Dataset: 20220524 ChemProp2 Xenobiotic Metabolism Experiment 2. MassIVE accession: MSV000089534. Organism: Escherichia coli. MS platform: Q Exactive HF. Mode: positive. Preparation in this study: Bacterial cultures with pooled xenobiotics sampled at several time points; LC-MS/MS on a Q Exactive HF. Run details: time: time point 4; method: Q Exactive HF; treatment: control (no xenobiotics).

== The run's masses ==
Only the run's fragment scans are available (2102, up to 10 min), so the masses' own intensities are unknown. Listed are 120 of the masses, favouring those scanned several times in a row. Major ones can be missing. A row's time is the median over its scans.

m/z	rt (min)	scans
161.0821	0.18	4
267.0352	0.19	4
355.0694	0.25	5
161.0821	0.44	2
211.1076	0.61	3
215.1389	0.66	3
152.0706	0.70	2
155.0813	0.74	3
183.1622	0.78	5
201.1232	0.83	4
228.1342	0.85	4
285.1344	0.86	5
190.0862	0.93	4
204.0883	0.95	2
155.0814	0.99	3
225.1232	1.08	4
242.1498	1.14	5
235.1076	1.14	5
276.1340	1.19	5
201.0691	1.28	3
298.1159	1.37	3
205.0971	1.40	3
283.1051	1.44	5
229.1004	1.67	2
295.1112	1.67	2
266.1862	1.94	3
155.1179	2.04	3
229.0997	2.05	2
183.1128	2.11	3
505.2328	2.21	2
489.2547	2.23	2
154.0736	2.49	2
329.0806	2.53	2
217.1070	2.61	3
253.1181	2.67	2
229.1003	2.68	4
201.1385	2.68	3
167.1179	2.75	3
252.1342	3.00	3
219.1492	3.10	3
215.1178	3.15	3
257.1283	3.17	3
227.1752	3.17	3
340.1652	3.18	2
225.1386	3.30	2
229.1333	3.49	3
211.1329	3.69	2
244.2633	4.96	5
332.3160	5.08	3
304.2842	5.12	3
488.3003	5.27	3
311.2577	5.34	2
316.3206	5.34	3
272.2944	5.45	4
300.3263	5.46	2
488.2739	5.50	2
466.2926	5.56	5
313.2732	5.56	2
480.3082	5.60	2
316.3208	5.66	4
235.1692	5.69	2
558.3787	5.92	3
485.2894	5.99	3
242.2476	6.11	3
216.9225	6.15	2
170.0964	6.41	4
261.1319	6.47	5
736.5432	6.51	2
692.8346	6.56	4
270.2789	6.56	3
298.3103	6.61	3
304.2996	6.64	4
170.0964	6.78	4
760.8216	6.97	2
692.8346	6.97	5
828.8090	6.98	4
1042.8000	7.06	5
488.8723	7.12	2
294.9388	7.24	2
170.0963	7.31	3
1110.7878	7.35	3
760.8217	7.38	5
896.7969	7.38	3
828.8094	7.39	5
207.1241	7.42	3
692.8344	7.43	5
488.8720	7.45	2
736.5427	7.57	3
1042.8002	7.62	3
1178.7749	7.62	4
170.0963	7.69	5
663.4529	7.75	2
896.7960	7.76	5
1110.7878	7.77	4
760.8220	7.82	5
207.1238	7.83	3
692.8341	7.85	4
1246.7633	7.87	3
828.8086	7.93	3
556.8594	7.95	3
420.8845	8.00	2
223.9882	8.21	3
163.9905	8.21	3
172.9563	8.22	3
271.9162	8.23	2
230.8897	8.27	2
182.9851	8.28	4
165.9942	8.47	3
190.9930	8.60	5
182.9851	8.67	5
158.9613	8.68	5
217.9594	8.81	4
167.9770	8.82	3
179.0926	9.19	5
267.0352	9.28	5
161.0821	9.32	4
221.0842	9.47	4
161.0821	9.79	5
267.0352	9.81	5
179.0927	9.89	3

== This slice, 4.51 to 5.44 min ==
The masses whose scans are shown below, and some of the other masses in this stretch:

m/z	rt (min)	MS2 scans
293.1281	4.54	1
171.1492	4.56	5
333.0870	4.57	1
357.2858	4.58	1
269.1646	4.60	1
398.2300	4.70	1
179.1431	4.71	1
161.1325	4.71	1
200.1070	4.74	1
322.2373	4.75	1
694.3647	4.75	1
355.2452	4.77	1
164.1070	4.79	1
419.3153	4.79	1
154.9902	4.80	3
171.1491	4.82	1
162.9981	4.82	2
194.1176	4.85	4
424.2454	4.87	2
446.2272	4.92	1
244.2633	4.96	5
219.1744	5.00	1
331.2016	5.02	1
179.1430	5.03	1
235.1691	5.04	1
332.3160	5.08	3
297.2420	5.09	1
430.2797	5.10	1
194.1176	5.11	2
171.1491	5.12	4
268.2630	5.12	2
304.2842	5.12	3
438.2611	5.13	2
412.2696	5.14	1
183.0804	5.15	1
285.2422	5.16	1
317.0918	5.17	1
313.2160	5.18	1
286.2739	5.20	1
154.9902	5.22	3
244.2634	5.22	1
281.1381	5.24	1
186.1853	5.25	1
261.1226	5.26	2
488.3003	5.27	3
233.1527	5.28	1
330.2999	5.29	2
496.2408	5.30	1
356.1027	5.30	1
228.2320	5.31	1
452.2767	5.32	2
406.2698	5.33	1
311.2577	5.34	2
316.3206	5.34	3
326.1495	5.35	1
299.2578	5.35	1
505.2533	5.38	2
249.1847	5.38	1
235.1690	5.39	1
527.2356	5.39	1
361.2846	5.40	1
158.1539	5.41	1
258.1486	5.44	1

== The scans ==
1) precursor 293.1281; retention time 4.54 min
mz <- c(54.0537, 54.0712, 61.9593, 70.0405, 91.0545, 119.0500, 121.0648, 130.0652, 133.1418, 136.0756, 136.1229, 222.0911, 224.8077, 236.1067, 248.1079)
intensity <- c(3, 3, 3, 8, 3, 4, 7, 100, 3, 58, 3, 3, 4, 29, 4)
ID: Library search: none. Formula candidates: C18H17N2O2+, score 0.89. The first would be C18H16N2O2 as [M+H]+. Assuming C18H17N2O2+: peaks explained: 248.1079 C17H14NO+, 236.1067 C16H14NO+, 136.0756 C8H10NO+, 130.0652 C9H8N+, 121.0648 C8H9O+, 119.0500 C8H7O+.

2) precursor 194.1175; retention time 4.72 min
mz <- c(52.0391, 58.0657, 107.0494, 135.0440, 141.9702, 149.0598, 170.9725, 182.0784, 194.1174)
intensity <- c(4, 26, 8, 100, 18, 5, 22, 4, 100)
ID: [M]+ of C11H16NO2; best candidate, uncertain: (4-carboxyphenyl)methyl-trimethylazanium, C[N+](C)(C)Cc1ccc(C(=O)O)cc1. Confidence 0.55.
Peak assignments:
  194.1174: precursor
  149.0598: C9H9O2+ (C2H7N lost)
  135.0440: C8H7O2+ (C3H9N lost)
  107.0494: C7H7O+ (C4H9NO lost)
  58.0657: C3H8N+ (C8H8O2 lost)
Ranked candidates for C11H16NO2 [M]+:
  (4-carboxyphenyl)methyl-trimethylazanium, C[N+](C)(C)Cc1ccc(C(=O)O)cc1 (0.55)
  (3-carboxyphenyl)methyl-trimethylazanium, C[N+](C)(C)Cc1cccc(C(=O)O)c1 (0.06)
  not listed (0.39)

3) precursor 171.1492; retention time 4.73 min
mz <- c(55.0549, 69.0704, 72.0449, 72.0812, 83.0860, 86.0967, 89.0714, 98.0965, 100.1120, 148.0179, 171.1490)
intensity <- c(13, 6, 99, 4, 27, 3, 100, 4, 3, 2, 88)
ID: Ion C9H19N2O+, likely [M+H]+ of C9H18N2O; structure open. Confidence 0.90.
Peak assignments:
  171.1490: precursor
  89.0714: C3H9N2O+ (C6H10 lost)
  83.0860: C6H11+ (C3H8N2O lost)
  72.0449: C3H6NO+ (C6H13N lost)
  69.0704: C5H9+ (C4H10N2O lost)
  55.0549: C4H7+ (C5H12N2O lost)
Ranked candidates for C9H18N2O [M+H]+:
  3-Cyclohexyl-1,1-dimethylurea, CN(C)C(=O)NC1CCCCC1 (0.28)
  not listed (0.72)

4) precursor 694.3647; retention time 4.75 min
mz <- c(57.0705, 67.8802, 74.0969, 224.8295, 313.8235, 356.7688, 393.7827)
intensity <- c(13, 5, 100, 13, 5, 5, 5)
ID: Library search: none. Formula candidates: C32H56NO15+, score 0.12. Fragments with one fitting formula: 74.0969 C4H12N+.

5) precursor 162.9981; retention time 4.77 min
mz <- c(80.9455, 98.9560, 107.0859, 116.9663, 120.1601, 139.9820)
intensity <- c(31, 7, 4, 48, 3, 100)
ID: Likely inorganic or metal-containing ion. Confidence 0.80.

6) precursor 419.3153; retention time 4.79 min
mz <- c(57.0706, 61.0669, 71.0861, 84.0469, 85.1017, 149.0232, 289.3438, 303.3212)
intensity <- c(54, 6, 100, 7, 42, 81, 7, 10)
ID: Ion C26H43O4+, likely [M+H]+ of C26H42O4; structure open. Confidence 0.97.
Peak assignments:
  149.0232: C8H5O3+
  85.1017: C6H13+
  71.0861: C5H11+
  57.0706: C4H9+

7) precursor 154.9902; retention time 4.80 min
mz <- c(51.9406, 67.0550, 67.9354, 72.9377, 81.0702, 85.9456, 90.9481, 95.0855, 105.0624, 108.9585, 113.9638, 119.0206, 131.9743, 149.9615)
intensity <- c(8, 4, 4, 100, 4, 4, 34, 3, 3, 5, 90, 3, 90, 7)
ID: Likely inorganic or metal-containing ion. Confidence 0.80.

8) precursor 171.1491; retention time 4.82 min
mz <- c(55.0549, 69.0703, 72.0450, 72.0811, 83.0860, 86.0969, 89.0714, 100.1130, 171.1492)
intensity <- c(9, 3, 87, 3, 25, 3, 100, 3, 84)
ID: Ion C9H19N2O+, likely [M+H]+ of C9H18N2O; structure open. Confidence 0.90.
Peak assignments:
  171.1492: precursor
  89.0714: C3H9N2O+ (C6H10 lost)
  83.0860: C6H11+ (C3H8N2O lost)
  72.0450: C3H6NO+ (C6H13N lost)
  55.0549: C4H7+ (C5H12N2O lost)
Ranked candidates for C9H18N2O [M+H]+:
  3-Cyclohexyl-1,1-dimethylurea, CN(C)C(=O)NC1CCCCC1 (0.28)
  not listed (0.72)

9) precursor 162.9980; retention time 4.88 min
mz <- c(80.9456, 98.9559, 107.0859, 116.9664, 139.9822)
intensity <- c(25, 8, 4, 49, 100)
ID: Likely inorganic or metal-containing ion. Confidence 0.80.

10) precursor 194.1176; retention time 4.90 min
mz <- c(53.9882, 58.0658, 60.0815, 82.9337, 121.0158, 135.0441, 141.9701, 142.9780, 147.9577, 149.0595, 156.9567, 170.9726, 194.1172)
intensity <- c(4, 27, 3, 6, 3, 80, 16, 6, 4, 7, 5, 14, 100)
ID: The ion is C11H16NO2+. This scan alone may not settle the call. Confidence 0.97.
Peak assignments:
  194.1172: precursor
  149.0595: C9H9O2+ (C2H7N lost)
  135.0441: C8H7O2+ (C3H9N lost)
  60.0815: C3H10N+ (C8H6O2 lost)
  58.0658: C3H8N+ (C8H8O2 lost)

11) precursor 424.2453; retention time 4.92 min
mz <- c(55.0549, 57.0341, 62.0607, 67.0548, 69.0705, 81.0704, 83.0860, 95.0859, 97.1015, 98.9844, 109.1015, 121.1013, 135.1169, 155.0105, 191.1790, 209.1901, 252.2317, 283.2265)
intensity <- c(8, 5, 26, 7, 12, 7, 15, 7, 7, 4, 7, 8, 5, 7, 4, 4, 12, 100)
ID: Level 3: LPE 14:1 | C19H38NO7P | [M+H]+.
Peak assignments:
  283.2265: C17H31O3+ (C2H8NO4P lost)
  252.2317: C16H30NO+ (C3H9O6P lost)
  209.1901: C14H25O+
  155.0105: C3H8O5P+
  135.1169: C10H15+
  121.1013: C9H13+
  109.1015: C8H13+
  97.1015: C7H13+
  95.0859: C7H11+
  83.0860: C6H11+
  81.0704: C6H9+
  69.0705: C5H9+
  67.0548: C5H7+
  62.0607: C2H8NO+
  57.0341: C3H5O+
  55.0549: C4H7+

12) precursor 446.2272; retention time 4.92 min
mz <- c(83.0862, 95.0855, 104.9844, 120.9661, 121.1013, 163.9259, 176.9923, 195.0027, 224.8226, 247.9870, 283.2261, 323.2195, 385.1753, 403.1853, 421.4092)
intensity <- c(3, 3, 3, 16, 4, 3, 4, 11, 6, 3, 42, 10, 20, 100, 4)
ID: Comes out with scan 11, and together they fit one molecule, C19H38NO7P, as [M+H]+ there and [M+Na]+ here. Tentatively the lipid LPE 14:1 (C19H38NO7P, [M+Na]+). Confidence 0.54.
Peak assignments:
  403.1853: C17H33NaO7P+ (C2H5N lost)
  385.1753: C17H31NaO6P+ (C2H7NO lost)
  323.2195: C17H32NaO4+ (C2H6NO3P lost)
  283.2261: C17H31O3+ (C2H7NNaO4P lost)
  195.0027: C3H9NaO6P+
  121.1013: C9H13+

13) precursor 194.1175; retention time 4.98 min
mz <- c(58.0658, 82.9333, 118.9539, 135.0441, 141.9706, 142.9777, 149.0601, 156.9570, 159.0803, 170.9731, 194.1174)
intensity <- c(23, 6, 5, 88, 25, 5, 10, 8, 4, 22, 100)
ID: The ion is C11H16NO2+. This scan alone may not settle the call. Confidence 0.98.
Peak assignments:
  194.1174: precursor
  159.0803: C11H11O+ (H2O + NH3 lost)
  149.0601: C9H9O2+ (C2H7N lost)
  135.0441: C8H7O2+ (C3H9N lost)
  58.0658: C3H8N+ (C8H8O2 lost)

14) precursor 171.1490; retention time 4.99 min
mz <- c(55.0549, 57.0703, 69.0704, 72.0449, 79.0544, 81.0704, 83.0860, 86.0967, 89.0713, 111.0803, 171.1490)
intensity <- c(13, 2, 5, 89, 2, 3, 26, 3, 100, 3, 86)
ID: Ion C9H19N2O+, likely [M+H]+ of C9H18N2O; structure open. Confidence 0.89.
Peak assignments:
  171.1490: precursor
  89.0713: C3H9N2O+ (C6H10 lost)
  83.0860: C6H11+ (C3H8N2O lost)
  72.0449: C3H6NO+ (C6H13N lost)
  69.0704: C5H9+ (C4H10N2O lost)
  55.0549: C4H7+ (C5H12N2O lost)
Ranked candidates for C9H18N2O [M+H]+:
  3-Cyclohexyl-1,1-dimethylurea, CN(C)C(=O)NC1CCCCC1 (0.28)
  not listed (0.72)

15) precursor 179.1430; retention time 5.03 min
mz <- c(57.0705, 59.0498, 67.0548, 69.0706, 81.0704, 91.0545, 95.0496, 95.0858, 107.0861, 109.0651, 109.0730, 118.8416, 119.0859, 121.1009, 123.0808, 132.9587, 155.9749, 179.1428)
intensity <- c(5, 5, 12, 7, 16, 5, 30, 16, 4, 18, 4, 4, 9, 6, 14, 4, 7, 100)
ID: Ion C12H19O+, likely [M+H]+ of C12H18O; structure open. Confidence 0.84.
Peak assignments:
  179.1428: precursor
  123.0808: C8H11O+ (C4H8 lost)
  121.1009: C9H13+ (C3H6O lost)
  119.0859: C9H11+ (C3H8O lost)
  109.0651: C7H9O+ (C5H10 lost)
  107.0861: C8H11+ (C4H8O lost)
  95.0858: C7H11+ (C5H8O lost)
  95.0496: C6H7O+ (C6H12 lost)
  91.0545: C7H7+ (C5H12O lost)
  81.0704: C6H9+ (C6H10O lost)
  69.0706: C5H9+ (C7H10O lost)
  67.0548: C5H7+ (C7H12O lost)
  59.0498: C3H7O+ (C9H12 lost)
  57.0705: C4H9+ (C8H10O lost)

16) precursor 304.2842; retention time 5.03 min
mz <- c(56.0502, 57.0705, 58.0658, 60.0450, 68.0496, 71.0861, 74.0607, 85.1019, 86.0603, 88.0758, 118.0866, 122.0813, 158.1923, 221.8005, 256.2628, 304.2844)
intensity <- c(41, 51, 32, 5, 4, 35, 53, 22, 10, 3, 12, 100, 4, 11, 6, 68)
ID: [M+H]+ of C17H37NO3; a weak lead is N,N-bis(2-hydroxyethyl)tridecan-1-amine oxide, CCCCCCCCCCCCC[N+]([O-])(CCO)CCO or something close to it. Confidence 0.51.
Peak assignments:
  304.2844: precursor
  256.2628: C16H34NO+ (CH4O2 lost)
  122.0813: C4H12NO3+ (C13H26 lost)
  118.0866: C5H12NO2+ (C12H26O lost)
  86.0603: C4H8NO+
  85.1019: C6H13+
  74.0607: C3H8NO+
  71.0861: C5H11+
  60.0450: C2H6NO+
  58.0658: C3H8N+
  57.0705: C4H9+
  56.0502: C3H6N+

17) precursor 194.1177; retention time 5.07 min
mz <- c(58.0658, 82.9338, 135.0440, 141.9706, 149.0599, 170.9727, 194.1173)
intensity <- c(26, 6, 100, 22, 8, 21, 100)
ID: The ion is C11H16NO2+. This scan alone may not settle the call. Confidence 0.95.
Peak assignments:
  194.1173: precursor
  149.0599: C9H9O2+ (C2H7N lost)
  135.0440: C8H7O2+ (C3H9N lost)
  58.0658: C3H8N+ (C8H8O2 lost)

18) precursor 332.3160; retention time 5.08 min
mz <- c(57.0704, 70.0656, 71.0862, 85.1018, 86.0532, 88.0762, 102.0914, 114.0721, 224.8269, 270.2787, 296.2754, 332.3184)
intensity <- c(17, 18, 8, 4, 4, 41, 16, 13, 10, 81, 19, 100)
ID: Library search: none. Formula candidates: C19H42NO3+, score 0.75. Assuming C19H42NO3+: fragment formulas: 270.2787 C17H36NO+, 102.0914 C5H12NO+, 88.0762 C4H10NO+, 85.1018 C6H13+, 71.0862 C5H11+, 70.0656 C4H8N+, 57.0704 C4H9+.

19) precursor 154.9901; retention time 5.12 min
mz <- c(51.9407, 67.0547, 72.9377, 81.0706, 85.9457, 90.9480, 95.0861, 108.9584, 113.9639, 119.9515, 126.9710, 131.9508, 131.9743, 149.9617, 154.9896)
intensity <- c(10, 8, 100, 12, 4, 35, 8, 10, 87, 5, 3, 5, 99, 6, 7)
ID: Likely inorganic or metal-containing ion. Confidence 0.80.

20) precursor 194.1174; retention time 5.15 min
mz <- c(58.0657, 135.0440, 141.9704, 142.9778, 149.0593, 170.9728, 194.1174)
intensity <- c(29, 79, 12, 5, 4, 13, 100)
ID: [M]+ of C11H16NO2; best candidate, uncertain: (4-carboxyphenyl)methyl-trimethylazanium, C[N+](C)(C)Cc1ccc(C(=O)O)cc1. Confidence 0.55.
Peak assignments:
  194.1174: precursor
  149.0593: C9H9O2+ (C2H7N lost)
  135.0440: C8H7O2+ (C3H9N lost)
  58.0657: C3H8N+ (C8H8O2 lost)
Ranked candidates for C11H16NO2 [M]+:
  (4-carboxyphenyl)methyl-trimethylazanium, C[N+](C)(C)Cc1ccc(C(=O)O)cc1 (0.55)
  (3-carboxyphenyl)methyl-trimethylazanium, C[N+](C)(C)Cc1cccc(C(=O)O)c1 (0.06)
  not listed (0.39)

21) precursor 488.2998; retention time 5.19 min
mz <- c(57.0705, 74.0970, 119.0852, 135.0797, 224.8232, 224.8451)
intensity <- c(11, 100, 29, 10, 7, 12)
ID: Tentative composition C28H42NO6+. This scan alone may not settle the call. Confidence 0.72.
Peak assignments:
  135.0797: C9H11O+
  119.0852: C9H11+
  74.0970: C4H12N+
  57.0705: C4H9+

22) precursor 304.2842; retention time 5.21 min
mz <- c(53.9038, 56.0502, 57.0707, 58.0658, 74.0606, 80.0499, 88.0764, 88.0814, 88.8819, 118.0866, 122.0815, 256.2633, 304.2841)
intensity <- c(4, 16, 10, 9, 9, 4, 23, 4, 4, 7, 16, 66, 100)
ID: [M+H]+ of C17H37NO3; a weak lead is N,N-bis(2-hydroxyethyl)tridecan-1-amine oxide, CCCCCCCCCCCCC[N+]([O-])(CCO)CCO or something close to it. Confidence 0.54.
Peak assignments:
  304.2841: precursor
  256.2633: C16H34NO+ (CH4O2 lost)
  122.0815: C4H12NO3+ (C13H26 lost)
  118.0866: C5H12NO2+ (C12H26O lost)
  88.0764: C4H10NO+
  80.0499: C5H6N+
  74.0606: C3H8NO+
  58.0658: C3H8N+
  57.0707: C4H9+
  56.0502: C3H6N+

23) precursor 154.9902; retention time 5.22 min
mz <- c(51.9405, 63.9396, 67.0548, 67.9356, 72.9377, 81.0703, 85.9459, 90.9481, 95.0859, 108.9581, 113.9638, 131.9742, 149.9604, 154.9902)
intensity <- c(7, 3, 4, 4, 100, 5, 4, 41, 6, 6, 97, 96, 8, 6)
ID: Likely inorganic or metal-containing ion. Confidence 0.80.

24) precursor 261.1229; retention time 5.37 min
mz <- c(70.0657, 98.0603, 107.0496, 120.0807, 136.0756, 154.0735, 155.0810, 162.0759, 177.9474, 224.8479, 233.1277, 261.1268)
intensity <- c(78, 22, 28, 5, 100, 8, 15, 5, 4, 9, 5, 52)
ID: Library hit: cyclo(tyrosyl-prolyl); C14H16N2O3; [M+H]+; O=C1C(Cc2ccc(O)cc2)N=C(O)C2CCCN12.
Peak assignments:
  233.1277: C13H17N2O2+ (CO lost)
  155.0810: C7H11N2O2+ from *C1N=C(O)C2CCCN2C1=O
  136.0756: C8H10NO+ tyrosine immonium
  107.0496: C7H7O+ hydroxybenzyl
  98.0603: C5H8NO+ (C9H9NO2 lost)
  70.0657: C4H8N+ pyrrolinium (proline/pyrrolidine immonium)

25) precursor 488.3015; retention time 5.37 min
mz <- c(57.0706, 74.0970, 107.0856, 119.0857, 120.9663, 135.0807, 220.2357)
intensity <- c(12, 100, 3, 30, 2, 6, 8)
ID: Tentative composition C28H42NO6+. This scan alone may not settle the call. Confidence 0.71.
Peak assignments:
  135.0807: C9H11O+
  119.0857: C9H11+
  74.0970: C4H12N+
  57.0706: C4H9+

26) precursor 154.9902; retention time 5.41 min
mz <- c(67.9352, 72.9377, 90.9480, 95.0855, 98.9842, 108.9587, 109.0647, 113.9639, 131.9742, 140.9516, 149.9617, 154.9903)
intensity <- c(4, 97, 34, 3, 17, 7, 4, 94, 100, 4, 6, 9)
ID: Likely inorganic or metal-containing ion. Confidence 0.80.

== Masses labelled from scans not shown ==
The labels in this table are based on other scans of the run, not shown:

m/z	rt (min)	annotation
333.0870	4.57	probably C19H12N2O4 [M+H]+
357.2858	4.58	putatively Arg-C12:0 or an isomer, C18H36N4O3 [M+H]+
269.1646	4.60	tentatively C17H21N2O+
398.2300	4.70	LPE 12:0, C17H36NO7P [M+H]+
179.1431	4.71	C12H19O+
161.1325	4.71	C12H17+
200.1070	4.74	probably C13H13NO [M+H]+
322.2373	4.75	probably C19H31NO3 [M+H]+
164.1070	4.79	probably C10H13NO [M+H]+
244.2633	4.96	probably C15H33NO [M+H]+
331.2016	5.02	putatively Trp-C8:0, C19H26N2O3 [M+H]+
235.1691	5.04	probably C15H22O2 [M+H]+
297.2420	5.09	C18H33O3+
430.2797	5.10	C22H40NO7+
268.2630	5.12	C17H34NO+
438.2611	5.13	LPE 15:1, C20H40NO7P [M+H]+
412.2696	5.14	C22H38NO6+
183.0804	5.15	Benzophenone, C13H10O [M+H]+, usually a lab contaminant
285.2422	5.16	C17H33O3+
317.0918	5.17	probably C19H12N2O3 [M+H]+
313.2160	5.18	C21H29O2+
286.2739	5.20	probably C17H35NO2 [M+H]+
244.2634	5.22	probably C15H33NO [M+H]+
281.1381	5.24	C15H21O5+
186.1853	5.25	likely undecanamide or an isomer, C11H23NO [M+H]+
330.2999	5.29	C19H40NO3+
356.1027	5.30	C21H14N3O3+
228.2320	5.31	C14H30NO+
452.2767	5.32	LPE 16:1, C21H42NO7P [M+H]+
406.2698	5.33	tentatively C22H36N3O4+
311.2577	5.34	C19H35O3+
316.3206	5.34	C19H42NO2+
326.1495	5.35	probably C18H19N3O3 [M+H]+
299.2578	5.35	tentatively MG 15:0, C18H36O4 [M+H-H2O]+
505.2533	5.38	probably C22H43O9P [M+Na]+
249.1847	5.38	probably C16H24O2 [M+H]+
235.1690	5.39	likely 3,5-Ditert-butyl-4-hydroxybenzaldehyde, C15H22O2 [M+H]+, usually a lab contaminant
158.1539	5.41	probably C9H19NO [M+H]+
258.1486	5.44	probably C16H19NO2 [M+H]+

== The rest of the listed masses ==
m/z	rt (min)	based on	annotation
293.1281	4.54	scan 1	unassigned
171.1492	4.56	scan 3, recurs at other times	probably C9H18N2O [M+H]+ (perhaps background, or a peak's tail)
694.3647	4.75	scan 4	unassigned
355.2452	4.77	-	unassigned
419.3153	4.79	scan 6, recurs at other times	probably C26H42O4 [M+H]+ (perhaps background, or a peak's tail)
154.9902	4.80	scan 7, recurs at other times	probably an inorganic or metal-containing ion (perhaps background, or a peak's tail)
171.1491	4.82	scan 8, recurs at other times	probably C9H18N2O [M+H]+ (perhaps background, or a peak's tail)
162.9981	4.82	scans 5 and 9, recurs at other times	probably an inorganic or metal-containing ion (perhaps background, or a peak's tail)
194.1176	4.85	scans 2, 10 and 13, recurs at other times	tentatively (4-carboxyphenyl)methyl-trimethylazanium, C11H16NO2 [M]+, usually a lab contaminant (perhaps background, or a peak's tail)
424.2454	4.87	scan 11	LPE 14:1, C19H38NO7P [M+H]+
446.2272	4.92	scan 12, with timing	probably [M+Na]+ of the molecule that gives 424.2454 (LPE 14:1)
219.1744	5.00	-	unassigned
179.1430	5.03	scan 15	probably C12H18O [M+H]+
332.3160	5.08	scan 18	unassigned
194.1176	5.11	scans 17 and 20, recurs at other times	tentatively (4-carboxyphenyl)methyl-trimethylazanium, C11H16NO2 [M]+, usually a lab contaminant (perhaps background, or a peak's tail)
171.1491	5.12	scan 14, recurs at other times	probably C9H18N2O [M+H]+ (perhaps background, or a peak's tail)
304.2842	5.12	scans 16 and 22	tentatively N,N-bis(2-hydroxyethyl)tridecan-1-amine oxide or an isomer, C17H37NO3 [M+H]+, usually a lab contaminant
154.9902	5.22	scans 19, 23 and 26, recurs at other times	probably an inorganic or metal-containing ion (perhaps background, or a peak's tail)
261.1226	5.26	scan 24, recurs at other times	putatively cyclo(tyrosyl-prolyl), C14H16N2O3 [M+H]+ (perhaps background, or a peak's tail)
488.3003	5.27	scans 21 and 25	tentatively C28H42NO6+
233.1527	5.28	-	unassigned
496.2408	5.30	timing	probably [M+2Na-H]+ of the molecule that gives 452.2767 (LPE 16:1)
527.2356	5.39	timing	probably [M+2Na-H]+ of the molecule that gives 505.2533 (C22H43O9P)
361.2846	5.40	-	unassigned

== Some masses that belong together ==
- At 4.87 min, 2 masses probably come from one molecule, LPE 14:1 (C19H38NO7P): 424.2454 [M+H]+ and 446.2272 [M+Na]+.
- At 5.32 min, 2 masses probably come from one molecule, LPE 16:1 (C21H42NO7P): 452.2767 [M+H]+ and 496.2408 [M+2Na-H]+.
- At 5.38 min, 2 masses probably come from one molecule, C22H43O9P: 505.2533 [M+Na]+ and 527.2356 [M+2Na-H]+.